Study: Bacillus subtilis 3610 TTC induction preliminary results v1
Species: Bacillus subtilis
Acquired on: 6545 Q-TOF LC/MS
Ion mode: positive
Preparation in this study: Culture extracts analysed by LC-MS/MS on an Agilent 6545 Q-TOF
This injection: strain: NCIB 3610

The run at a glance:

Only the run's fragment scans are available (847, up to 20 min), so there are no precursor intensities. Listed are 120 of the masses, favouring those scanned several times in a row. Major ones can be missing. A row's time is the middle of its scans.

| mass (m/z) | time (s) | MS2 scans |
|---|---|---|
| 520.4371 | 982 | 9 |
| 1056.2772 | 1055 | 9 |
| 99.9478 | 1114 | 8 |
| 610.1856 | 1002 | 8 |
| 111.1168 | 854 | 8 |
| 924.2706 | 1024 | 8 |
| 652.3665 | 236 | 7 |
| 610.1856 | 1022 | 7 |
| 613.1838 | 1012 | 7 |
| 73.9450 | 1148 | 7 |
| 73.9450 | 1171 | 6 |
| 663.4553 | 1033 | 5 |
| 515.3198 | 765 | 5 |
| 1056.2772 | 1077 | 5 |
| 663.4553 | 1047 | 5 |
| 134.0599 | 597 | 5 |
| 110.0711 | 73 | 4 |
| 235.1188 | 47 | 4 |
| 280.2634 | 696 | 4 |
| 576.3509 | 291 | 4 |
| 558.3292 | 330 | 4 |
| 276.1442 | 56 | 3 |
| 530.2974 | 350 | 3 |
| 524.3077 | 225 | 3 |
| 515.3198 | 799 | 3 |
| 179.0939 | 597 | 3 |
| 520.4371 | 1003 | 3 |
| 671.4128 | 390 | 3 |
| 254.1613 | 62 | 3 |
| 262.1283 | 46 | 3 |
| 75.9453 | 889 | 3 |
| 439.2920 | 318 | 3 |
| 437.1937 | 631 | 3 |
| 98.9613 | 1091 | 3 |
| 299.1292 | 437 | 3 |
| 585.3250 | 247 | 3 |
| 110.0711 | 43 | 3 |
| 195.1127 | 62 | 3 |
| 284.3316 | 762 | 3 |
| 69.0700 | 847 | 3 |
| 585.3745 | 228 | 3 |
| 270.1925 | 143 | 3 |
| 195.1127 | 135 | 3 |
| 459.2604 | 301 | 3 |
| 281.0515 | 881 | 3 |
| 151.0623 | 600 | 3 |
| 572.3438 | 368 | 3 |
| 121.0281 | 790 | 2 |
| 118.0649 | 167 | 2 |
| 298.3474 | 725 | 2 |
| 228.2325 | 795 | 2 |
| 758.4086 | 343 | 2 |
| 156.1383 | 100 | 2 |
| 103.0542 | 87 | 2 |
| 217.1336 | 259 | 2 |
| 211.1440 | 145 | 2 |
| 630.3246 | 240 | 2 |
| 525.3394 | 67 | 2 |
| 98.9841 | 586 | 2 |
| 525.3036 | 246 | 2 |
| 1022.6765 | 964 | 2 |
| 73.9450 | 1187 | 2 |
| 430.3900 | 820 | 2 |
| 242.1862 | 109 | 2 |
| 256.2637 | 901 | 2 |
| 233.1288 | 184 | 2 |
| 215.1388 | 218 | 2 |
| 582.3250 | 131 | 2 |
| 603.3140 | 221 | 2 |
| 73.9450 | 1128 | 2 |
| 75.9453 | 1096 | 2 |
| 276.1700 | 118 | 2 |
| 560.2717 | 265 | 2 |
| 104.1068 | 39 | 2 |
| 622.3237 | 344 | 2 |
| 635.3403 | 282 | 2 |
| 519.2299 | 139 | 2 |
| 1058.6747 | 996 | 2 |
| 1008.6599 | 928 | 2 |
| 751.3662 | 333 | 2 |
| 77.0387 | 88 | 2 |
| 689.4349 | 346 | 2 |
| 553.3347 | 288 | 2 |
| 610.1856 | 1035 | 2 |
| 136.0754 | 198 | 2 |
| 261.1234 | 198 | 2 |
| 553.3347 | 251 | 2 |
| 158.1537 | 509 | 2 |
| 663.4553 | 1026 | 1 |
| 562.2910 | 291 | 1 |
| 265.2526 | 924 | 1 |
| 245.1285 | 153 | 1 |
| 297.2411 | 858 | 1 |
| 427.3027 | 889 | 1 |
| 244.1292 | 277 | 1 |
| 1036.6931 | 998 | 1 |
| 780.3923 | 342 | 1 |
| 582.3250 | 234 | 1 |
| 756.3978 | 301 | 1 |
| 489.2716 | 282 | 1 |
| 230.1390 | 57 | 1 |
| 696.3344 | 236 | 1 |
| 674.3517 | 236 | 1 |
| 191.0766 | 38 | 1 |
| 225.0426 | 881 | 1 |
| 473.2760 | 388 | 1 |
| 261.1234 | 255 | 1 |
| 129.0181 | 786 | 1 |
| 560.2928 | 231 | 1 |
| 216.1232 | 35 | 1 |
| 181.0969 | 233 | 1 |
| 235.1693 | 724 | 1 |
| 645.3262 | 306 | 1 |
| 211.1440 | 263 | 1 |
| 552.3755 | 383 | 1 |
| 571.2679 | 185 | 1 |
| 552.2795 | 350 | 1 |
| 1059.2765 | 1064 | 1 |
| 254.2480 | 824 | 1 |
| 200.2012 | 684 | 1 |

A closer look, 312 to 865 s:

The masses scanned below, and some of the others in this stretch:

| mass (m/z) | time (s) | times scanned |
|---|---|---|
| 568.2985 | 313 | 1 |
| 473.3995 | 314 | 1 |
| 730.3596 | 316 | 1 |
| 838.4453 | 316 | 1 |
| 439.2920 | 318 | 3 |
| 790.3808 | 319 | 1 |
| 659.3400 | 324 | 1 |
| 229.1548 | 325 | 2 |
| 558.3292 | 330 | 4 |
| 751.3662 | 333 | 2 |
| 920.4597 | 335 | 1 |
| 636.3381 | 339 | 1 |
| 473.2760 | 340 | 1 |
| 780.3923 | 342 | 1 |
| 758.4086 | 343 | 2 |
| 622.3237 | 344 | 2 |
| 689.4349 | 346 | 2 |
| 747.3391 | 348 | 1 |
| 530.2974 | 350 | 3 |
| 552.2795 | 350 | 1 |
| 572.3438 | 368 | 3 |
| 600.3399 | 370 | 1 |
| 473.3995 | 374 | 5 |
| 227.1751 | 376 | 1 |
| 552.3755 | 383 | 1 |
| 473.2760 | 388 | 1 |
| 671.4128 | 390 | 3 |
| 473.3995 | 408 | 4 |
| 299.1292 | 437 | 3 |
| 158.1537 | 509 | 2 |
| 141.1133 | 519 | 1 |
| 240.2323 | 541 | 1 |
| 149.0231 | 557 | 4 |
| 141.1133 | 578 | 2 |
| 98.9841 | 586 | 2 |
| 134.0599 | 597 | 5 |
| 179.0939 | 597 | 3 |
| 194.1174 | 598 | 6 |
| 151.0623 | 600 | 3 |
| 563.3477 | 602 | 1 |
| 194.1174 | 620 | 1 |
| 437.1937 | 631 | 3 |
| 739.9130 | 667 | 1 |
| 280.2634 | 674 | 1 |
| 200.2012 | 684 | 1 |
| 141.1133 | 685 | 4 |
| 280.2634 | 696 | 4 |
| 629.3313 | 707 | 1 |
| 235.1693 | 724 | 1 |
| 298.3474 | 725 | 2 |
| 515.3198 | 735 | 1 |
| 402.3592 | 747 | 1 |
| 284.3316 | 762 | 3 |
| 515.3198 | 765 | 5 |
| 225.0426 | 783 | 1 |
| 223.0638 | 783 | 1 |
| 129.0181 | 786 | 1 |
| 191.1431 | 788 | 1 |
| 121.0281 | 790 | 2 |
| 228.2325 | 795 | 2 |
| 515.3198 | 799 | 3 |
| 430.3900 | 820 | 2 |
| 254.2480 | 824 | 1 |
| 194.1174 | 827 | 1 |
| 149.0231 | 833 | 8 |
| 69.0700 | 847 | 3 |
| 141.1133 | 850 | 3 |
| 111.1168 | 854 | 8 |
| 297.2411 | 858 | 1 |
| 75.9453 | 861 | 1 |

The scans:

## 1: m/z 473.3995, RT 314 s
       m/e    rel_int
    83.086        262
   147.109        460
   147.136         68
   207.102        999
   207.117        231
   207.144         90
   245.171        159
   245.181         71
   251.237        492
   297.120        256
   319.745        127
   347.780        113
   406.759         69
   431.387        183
Tentatively alpha-TOCHOPHERYL ACETATE, CC(=O)Oc1c(C)c(C)c2c(c1C)CCC(C)(CCCC(C)CCCC(C)CCCC(C)C)O2 or a related isomer (C31H52O3, [M+H]+). Estimated probability 0.54. Likely class: Prenol lipids.
Assigned peaks: 83.086 C6H11+; 207.102 C12H15O3+; 207.117 C16H15+; 251.237 C17H31O+; 431.387 C29H51O2+ (C2H2O lost)

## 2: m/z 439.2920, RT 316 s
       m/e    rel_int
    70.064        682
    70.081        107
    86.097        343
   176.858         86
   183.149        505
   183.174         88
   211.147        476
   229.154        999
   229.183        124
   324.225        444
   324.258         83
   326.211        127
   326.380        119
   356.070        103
No annotation.

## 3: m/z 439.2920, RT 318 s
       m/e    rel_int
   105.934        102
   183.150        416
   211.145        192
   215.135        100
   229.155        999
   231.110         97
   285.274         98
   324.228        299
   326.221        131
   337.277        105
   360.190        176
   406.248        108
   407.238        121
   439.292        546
Ion formula probably C22H39N4O5+. The call may need more than this one scan. Estimated probability 0.58.
Assigned peaks: 183.150 C10H19N2O+; 211.145 C11H19N2O2+; 229.155 C11H21N2O3+; 324.228 C17H30N3O3+; 326.221 C20H28N3O+; 406.248 C22H34N2O5+•; 439.292 precursor

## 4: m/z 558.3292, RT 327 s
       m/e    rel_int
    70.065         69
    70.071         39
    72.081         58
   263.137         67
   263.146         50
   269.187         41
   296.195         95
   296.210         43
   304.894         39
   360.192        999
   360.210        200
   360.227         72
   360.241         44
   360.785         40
Ion formula probably C29H44N5O6+. Estimated probability 0.56.
Assigned peaks: 70.065 C4H8N+; 72.081 C4H10N+; 269.187 C14H25N2O3+; 296.195 C15H26N3O3+; 296.210 C19H26N3+; 360.192 C19H26N3O4+; 360.210 C25H28O2+•; 360.227 C20H30N3O3+

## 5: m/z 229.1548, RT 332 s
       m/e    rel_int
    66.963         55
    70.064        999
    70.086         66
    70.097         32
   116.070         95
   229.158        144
Ion formula probably C11H21N2O3+. Estimated probability 0.70.
Assigned peaks: 70.064 C4H8N+; 116.070 C5H10NO2+
Ranked candidates for C11H20N2O3 [M+H]+: Pro-ile, CCC(C)C(NC(=O)C1CCCN1)C(=O)O, p=0.35; not listed, p=0.65

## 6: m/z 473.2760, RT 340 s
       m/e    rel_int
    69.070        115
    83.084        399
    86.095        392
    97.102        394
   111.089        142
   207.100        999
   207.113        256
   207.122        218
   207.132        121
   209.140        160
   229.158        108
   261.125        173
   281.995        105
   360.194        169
Ion formula probably C25H37N4O5+. The call may need more than this one scan. Estimated probability 0.52.
Assigned peaks: 69.070 C5H9+; 97.102 C7H13+; 207.100 C12H15O3+; 207.113 C11H15N2O2+; 207.122 C9H19O5+; 207.132 C8H19N2O4+; 209.140 C10H17N4O+; 229.158 C16H21O+

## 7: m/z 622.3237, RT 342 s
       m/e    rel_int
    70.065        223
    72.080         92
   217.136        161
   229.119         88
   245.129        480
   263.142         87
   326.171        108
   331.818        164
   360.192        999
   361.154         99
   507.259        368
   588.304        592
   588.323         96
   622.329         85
Ion formula probably C33H44N5O7+. Estimated probability 0.82.
Assigned peaks: 70.065 C4H8N+; 72.080 C4H10N+; 229.119 C10H17N2O4+; 245.129 C14H17N2O2+; 263.142 C19H19O+; 326.171 C15H24N3O5+; 360.192 C19H26N3O4+; 361.154 C22H21N2O3+; 507.259 C28H35N4O5+; 622.329 precursor
Ranked candidates for C33H43N5O7 [M+H]+: CC(C)C(NC(=O)C(N)Cc1ccc(O)cc1)C(=O)N1CCCC1C(=O)NC(Cc1ccccc1)C(=O)N1CCCC1C(=O)O, p=0.15; not listed, p=0.85

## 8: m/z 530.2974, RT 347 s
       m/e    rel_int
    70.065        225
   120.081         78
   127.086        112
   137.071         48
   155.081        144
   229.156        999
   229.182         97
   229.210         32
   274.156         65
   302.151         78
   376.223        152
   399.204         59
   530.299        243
C27H40N5O6+; most likely C27H39N5O6 as [M+H]+. No structure assigned. Estimated probability 0.96. Likely class: Polypeptides.
Assigned peaks: 70.065 C4H8N+; 120.081 C8H10N+; 127.086 C6H11N2O+; 137.071 C7H9N2O+; 155.081 C7H11N2O2+; 229.156 C11H21N2O3+; 376.223 C20H30N3O4+; 530.299 precursor
Ranked candidates for C27H39N5O6 [M+H]+: CCC(C)C(NC(=O)C1CCCN1C(=O)C(Cc1ccccc1)NC(=O)C1CCCN1C(=O)CN)C(=O)O, p=0.49; CC(C)CC(NC(=O)C1CCCN1C(=O)C(Cc1ccccc1)NC(=O)C1CCCN1C(=O)CN)C(=O)O, p=0.21; not listed, p=0.30

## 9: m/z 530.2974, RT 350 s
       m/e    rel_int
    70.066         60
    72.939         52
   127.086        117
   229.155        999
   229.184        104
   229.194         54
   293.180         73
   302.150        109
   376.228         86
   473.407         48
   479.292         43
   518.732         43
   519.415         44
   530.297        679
C27H40N5O6+; most likely C27H39N5O6 as [M+H]+. No structure assigned. Estimated probability 0.93. Likely class: Polypeptides. This scan alone may not settle the call.
Assigned peaks: 70.066 C4H8N+; 127.086 C6H11N2O+; 229.155 C11H21N2O3+; 229.184 C16H23N+•; 229.194 C17H25+; 293.180 C11H25N4O5+; 302.150 C16H20N3O3+; 376.228 C25H30NO2+; 530.297 precursor
Ranked candidates for C27H39N5O6 [M+H]+: CCC(C)C(NC(=O)C1CCCN1C(=O)C(Cc1ccccc1)NC(=O)C1CCCN1C(=O)CN)C(=O)O, p=0.44; CC(C)CC(NC(=O)C1CCCN1C(=O)C(Cc1ccccc1)NC(=O)C1CCCN1C(=O)CN)C(=O)O, p=0.19; not listed, p=0.37

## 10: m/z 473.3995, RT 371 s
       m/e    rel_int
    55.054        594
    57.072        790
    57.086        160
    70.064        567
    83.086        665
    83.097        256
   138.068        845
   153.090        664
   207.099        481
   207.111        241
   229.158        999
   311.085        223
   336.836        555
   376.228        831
Not annotated.

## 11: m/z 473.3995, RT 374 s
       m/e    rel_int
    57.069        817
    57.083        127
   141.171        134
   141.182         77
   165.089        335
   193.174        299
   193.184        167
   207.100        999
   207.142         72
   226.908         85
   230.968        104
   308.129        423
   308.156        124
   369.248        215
Ion formula C31H53O3+; adduct and structure open.

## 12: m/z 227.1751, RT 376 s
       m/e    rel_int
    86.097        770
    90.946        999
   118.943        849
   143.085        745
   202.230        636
Ion formula probably C12H23N2O2+. Much of the strong signal is not assigned to this ion.

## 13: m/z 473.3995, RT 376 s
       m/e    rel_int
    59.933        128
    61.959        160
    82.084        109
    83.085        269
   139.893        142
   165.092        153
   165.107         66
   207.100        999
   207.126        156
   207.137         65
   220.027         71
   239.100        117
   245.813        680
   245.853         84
Tentatively alpha-TOCHOPHERYL ACETATE, CC(=O)Oc1c(C)c(C)c2c(c1C)CCC(C)(CCCC(C)CCCC(C)CCCC(C)C)O2 or a related isomer (C31H52O3, [M+H]+).

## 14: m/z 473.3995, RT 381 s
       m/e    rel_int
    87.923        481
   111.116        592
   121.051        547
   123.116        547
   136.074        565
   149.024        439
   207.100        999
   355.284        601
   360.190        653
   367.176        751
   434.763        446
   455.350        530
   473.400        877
alpha-TOCHOPHERYL ACETATE, CC(=O)Oc1c(C)c(C)c2c(c1C)CCC(C)(CCCC(C)CCCC(C)CCCC(C)C)O2 or a close isomer (C31H52O3, [M+H]+). Much of the strong signal is not assigned to this ion.

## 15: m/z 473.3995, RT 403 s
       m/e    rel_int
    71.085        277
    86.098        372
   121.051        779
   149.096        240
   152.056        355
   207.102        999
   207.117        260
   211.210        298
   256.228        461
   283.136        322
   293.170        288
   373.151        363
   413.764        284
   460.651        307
Not annotated.

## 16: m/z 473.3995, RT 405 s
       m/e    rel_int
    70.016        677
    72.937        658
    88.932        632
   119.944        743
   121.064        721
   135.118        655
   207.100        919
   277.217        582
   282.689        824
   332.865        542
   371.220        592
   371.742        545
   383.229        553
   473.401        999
Ion formula probably C31H53O3+. Much of the strong signal is not assigned to this ion.

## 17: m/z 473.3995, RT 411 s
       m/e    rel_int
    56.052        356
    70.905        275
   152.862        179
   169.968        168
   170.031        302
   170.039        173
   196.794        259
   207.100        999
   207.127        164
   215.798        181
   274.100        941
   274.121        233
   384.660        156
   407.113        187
Ion formula C31H53O3+; adduct and structure open. Much of the strong signal is not assigned to this ion.

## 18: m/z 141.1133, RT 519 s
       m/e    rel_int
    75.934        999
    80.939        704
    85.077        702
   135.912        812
C6H13N4+; most likely C6H12N4 as [M+H]+. No structure assigned. Much of the strong signal is not assigned to this ion.

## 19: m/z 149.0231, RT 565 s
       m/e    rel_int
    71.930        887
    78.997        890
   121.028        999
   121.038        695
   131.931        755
Ion formula probably C8H5O3+. Much of the strong signal is not assigned to this ion.

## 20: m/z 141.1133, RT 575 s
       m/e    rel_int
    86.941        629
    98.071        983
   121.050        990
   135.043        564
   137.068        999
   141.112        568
C6H13N4+; most likely C6H12N4 as [M+H]+. No structure assigned. Much of the strong signal is not assigned to this ion.

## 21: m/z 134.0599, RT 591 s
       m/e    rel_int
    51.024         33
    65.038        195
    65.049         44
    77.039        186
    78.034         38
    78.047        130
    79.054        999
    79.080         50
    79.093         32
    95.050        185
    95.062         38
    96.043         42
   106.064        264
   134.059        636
Ion formula C8H8NO+; adduct and structure open. Estimated probability 0.98.
Assigned peaks: 65.038 C5H5+ (C3H3NO lost); 77.039 C6H5+ (C2H3NO lost); 78.047 C6H6+•; 79.054 C6H7+ (C2HNO lost); 96.043 C5H6NO+ (C3H2 lost); 106.064 C7H8N+ (CO lost); 134.059 precursor

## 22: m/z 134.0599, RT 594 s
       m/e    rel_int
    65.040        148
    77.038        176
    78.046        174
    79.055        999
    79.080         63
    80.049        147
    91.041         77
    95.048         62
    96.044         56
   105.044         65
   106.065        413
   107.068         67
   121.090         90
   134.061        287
Ion formula C8H8NO+; adduct and structure open. Estimated probability 0.98.
Assigned peaks: 77.038 C6H5+ (C2H3NO lost); 78.046 C6H6+•; 79.055 C6H7+ (C2HNO lost); 80.049 C5H6N+ (C3H2O lost); 96.044 C5H6NO+ (C3H2 lost); 106.065 C7H8N+ (CO lost); 134.061 precursor

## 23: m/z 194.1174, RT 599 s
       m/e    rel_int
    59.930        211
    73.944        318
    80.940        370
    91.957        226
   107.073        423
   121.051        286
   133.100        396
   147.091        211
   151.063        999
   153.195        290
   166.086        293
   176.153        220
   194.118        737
C11H16NO2+; most likely C11H15NO2 as [M+H]+. No structure assigned. Estimated probability 0.93.
Assigned peaks: 107.073 C7H9N+•; 121.051 C7H7NO+•; 133.100 C10H13+ (CH3NO2 lost); 151.063 C8H9NO2+•; 166.086 C9H12NO2+ (C2H4 lost); 194.118 precursor
Ranked candidates for C11H15NO2 [M+H]+: Ethyl 4-(dimethylamino)benzoate, CCOC(=O)c1ccc(N(C)C)cc1, p=0.43; ethyl 3-methyl-4-(methylamino)benzoate, CCOC(=O)c1ccc(NC)c(C)c1, p=0.06; not listed, p=0.51

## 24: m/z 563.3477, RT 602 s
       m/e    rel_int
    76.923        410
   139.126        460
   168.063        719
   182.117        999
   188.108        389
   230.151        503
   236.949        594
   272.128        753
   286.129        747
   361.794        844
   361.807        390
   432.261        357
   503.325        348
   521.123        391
Neutral losses: C2H4O2 to 503.325.

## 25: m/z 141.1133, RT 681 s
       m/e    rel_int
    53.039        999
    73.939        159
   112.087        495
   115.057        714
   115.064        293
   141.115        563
C6H13N4+; most likely C6H12N4 as [M+H]+. No structure assigned. Estimated probability 0.97.
Assigned peaks: 53.039 C4H5+ (C2H8N4 lost); 112.087 C5H10N3+ (CH3N lost); 141.115 precursor
Ranked candidates for C6H12N4 [M+H]+: Methenamine, C1N2CN3CN1CN(C2)C3, p=0.32; not listed, p=0.68

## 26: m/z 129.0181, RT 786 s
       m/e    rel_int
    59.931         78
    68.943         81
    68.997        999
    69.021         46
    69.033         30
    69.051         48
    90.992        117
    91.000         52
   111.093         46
Ion formula C5H5O4+; adduct and structure open. Estimated probability 0.95.
Assigned peaks: 68.997 C3HO2+ (C2H4O2 lost)

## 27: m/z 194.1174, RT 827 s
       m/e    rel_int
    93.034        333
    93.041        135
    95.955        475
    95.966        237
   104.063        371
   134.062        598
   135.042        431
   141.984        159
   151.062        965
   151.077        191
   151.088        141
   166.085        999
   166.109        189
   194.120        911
Neutral losses: C2H4 to 166.085.

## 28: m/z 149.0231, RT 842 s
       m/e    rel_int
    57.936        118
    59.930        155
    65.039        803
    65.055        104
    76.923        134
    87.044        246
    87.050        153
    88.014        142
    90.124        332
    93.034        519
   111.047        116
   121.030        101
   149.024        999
Ion formula C8H5O3+; adduct and structure open.

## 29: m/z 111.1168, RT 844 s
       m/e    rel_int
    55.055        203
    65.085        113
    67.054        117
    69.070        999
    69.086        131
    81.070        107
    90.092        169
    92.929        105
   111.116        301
Ion formula C8H15+; adduct and structure open. Estimated probability 0.99.
Assigned peaks: 55.055 C4H7+ (C4H8 lost); 67.054 C5H7+ (C3H8 lost); 69.070 C5H9+ (C3H6 lost); 81.070 C6H9+ (C2H6 lost); 111.116 precursor

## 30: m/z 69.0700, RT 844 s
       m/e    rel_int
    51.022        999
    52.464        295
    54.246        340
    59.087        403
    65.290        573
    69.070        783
Ion formula C5H9+; adduct and structure open. This scan alone may not settle the call. Much of the strong signal is not assigned to this ion.

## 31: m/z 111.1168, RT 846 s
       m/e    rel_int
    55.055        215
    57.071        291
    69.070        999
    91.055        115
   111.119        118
Ion formula C8H15+; adduct and structure open. Estimated probability 0.99.
Assigned peaks: 55.055 C4H7+ (C4H8 lost); 69.070 C5H9+ (C3H6 lost)

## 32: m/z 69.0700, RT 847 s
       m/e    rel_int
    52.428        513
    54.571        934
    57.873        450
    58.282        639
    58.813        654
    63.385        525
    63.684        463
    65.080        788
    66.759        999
Ion formula C5H9+; adduct and structure open. May be an in-source fragment. Much of the strong signal is not assigned to this ion.

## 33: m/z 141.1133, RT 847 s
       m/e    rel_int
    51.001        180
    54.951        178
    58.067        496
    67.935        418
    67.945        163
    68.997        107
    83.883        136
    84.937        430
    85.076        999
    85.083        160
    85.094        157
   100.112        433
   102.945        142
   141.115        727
No annotation.

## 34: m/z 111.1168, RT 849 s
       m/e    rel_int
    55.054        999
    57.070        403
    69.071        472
Ion formula C8H15+; adduct and structure open. Estimated probability 1.00.
Assigned peaks: 55.054 C4H7+ (C4H8 lost); 57.070 C4H9+ (C4H6 lost)

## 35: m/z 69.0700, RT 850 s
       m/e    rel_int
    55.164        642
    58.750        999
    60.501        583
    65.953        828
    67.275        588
Ion formula C5H9+; adduct and structure open. This scan alone may not settle the call. Much of the strong signal is not assigned to this ion.

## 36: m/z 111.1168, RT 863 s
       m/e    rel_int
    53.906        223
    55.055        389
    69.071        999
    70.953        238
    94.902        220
Ion formula C8H15+; adduct and structure open.

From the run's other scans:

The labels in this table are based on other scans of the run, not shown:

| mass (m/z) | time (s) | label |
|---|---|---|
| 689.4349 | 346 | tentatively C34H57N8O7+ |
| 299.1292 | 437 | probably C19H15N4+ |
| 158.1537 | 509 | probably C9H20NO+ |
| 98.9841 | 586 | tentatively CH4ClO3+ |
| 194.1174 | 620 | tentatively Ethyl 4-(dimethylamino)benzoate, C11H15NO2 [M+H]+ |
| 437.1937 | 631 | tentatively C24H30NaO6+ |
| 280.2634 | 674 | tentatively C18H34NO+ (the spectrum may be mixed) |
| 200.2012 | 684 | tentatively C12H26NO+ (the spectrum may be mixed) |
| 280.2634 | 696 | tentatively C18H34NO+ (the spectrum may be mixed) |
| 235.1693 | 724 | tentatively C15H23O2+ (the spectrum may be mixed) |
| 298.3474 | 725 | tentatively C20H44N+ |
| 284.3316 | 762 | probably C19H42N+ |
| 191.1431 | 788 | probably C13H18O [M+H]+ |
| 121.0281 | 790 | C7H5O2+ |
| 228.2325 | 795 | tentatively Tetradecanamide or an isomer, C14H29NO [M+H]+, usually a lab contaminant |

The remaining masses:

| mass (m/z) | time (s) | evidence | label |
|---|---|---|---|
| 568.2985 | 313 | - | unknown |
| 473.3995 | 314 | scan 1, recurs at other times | tentatively alpha-TOCHOPHERYL ACETATE or an isomer, C31H52O3 [M+H]+ (perhaps background, or a peak's tail) |
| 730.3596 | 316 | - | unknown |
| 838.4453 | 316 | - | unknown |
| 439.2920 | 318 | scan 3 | tentatively C22H39N4O5+ |
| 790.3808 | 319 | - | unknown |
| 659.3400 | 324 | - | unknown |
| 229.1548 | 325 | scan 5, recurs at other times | tentatively C11H21N2O3+ (perhaps background, or a peak's tail) |
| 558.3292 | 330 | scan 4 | tentatively C29H44N5O6+ |
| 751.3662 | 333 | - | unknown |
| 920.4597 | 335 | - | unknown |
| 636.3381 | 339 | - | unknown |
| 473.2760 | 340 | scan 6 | tentatively C25H37N4O5+ |
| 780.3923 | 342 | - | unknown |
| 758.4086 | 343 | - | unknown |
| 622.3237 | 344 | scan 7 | tentatively C33H44N5O7+ |
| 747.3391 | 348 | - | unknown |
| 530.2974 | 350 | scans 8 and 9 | probably C27H39N5O6 [M+H]+ |
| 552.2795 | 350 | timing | probably [M+Na]+ of the molecule that gives 530.2974 (C27H39N5O6) |
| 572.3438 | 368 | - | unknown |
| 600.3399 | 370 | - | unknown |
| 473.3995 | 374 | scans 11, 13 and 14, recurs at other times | likely alpha-TOCHOPHERYL ACETATE or an isomer, C31H52O3 [M+H]+ (the spectrum may be mixed) (perhaps background, or a peak's tail) |
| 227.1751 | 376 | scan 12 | tentatively C12H23N2O2+ (the spectrum may be mixed) |
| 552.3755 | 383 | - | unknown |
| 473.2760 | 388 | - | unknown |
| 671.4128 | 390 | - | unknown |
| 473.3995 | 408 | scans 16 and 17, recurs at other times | tentatively C31H53O3+ (the spectrum may be mixed) (perhaps background, or a peak's tail) |
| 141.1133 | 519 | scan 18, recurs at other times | probably C6H12N4 [M+H]+ (the spectrum may be mixed) (perhaps background, or a peak's tail) |
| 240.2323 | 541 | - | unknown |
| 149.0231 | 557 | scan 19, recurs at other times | tentatively C8H5O3+ (the spectrum may be mixed) (perhaps background, or a peak's tail) |
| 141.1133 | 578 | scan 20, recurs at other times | probably C6H12N4 [M+H]+ (the spectrum may be mixed) (perhaps background, or a peak's tail) |
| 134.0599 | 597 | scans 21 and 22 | C8H8NO+ |
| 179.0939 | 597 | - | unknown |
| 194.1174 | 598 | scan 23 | probably C11H15NO2 [M+H]+ |
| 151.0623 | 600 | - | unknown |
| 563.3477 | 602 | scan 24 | unknown |
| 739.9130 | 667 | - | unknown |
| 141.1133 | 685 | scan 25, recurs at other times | probably C6H12N4 [M+H]+ (perhaps background, or a peak's tail) |
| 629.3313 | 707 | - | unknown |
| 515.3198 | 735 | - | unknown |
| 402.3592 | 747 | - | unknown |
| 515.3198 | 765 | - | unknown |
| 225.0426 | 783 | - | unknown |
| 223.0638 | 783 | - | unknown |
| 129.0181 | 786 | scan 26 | C5H5O4+ |
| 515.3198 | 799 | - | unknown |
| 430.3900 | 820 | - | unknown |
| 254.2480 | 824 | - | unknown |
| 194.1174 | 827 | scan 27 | unknown |
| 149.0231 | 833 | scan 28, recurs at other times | probably C8H5O3+ (perhaps background, or a peak's tail) |
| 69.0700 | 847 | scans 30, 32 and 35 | probably C5H9+ (the spectrum may be mixed) |
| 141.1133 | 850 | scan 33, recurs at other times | unknown (perhaps background, or a peak's tail) |
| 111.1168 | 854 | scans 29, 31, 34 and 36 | C8H15+ |
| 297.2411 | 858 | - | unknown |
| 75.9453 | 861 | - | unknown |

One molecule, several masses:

- At 350 s, 2 masses probably come from one molecule, C27H39N5O6: 530.2974 [M+H]+ and 552.2795 [M+Na]+.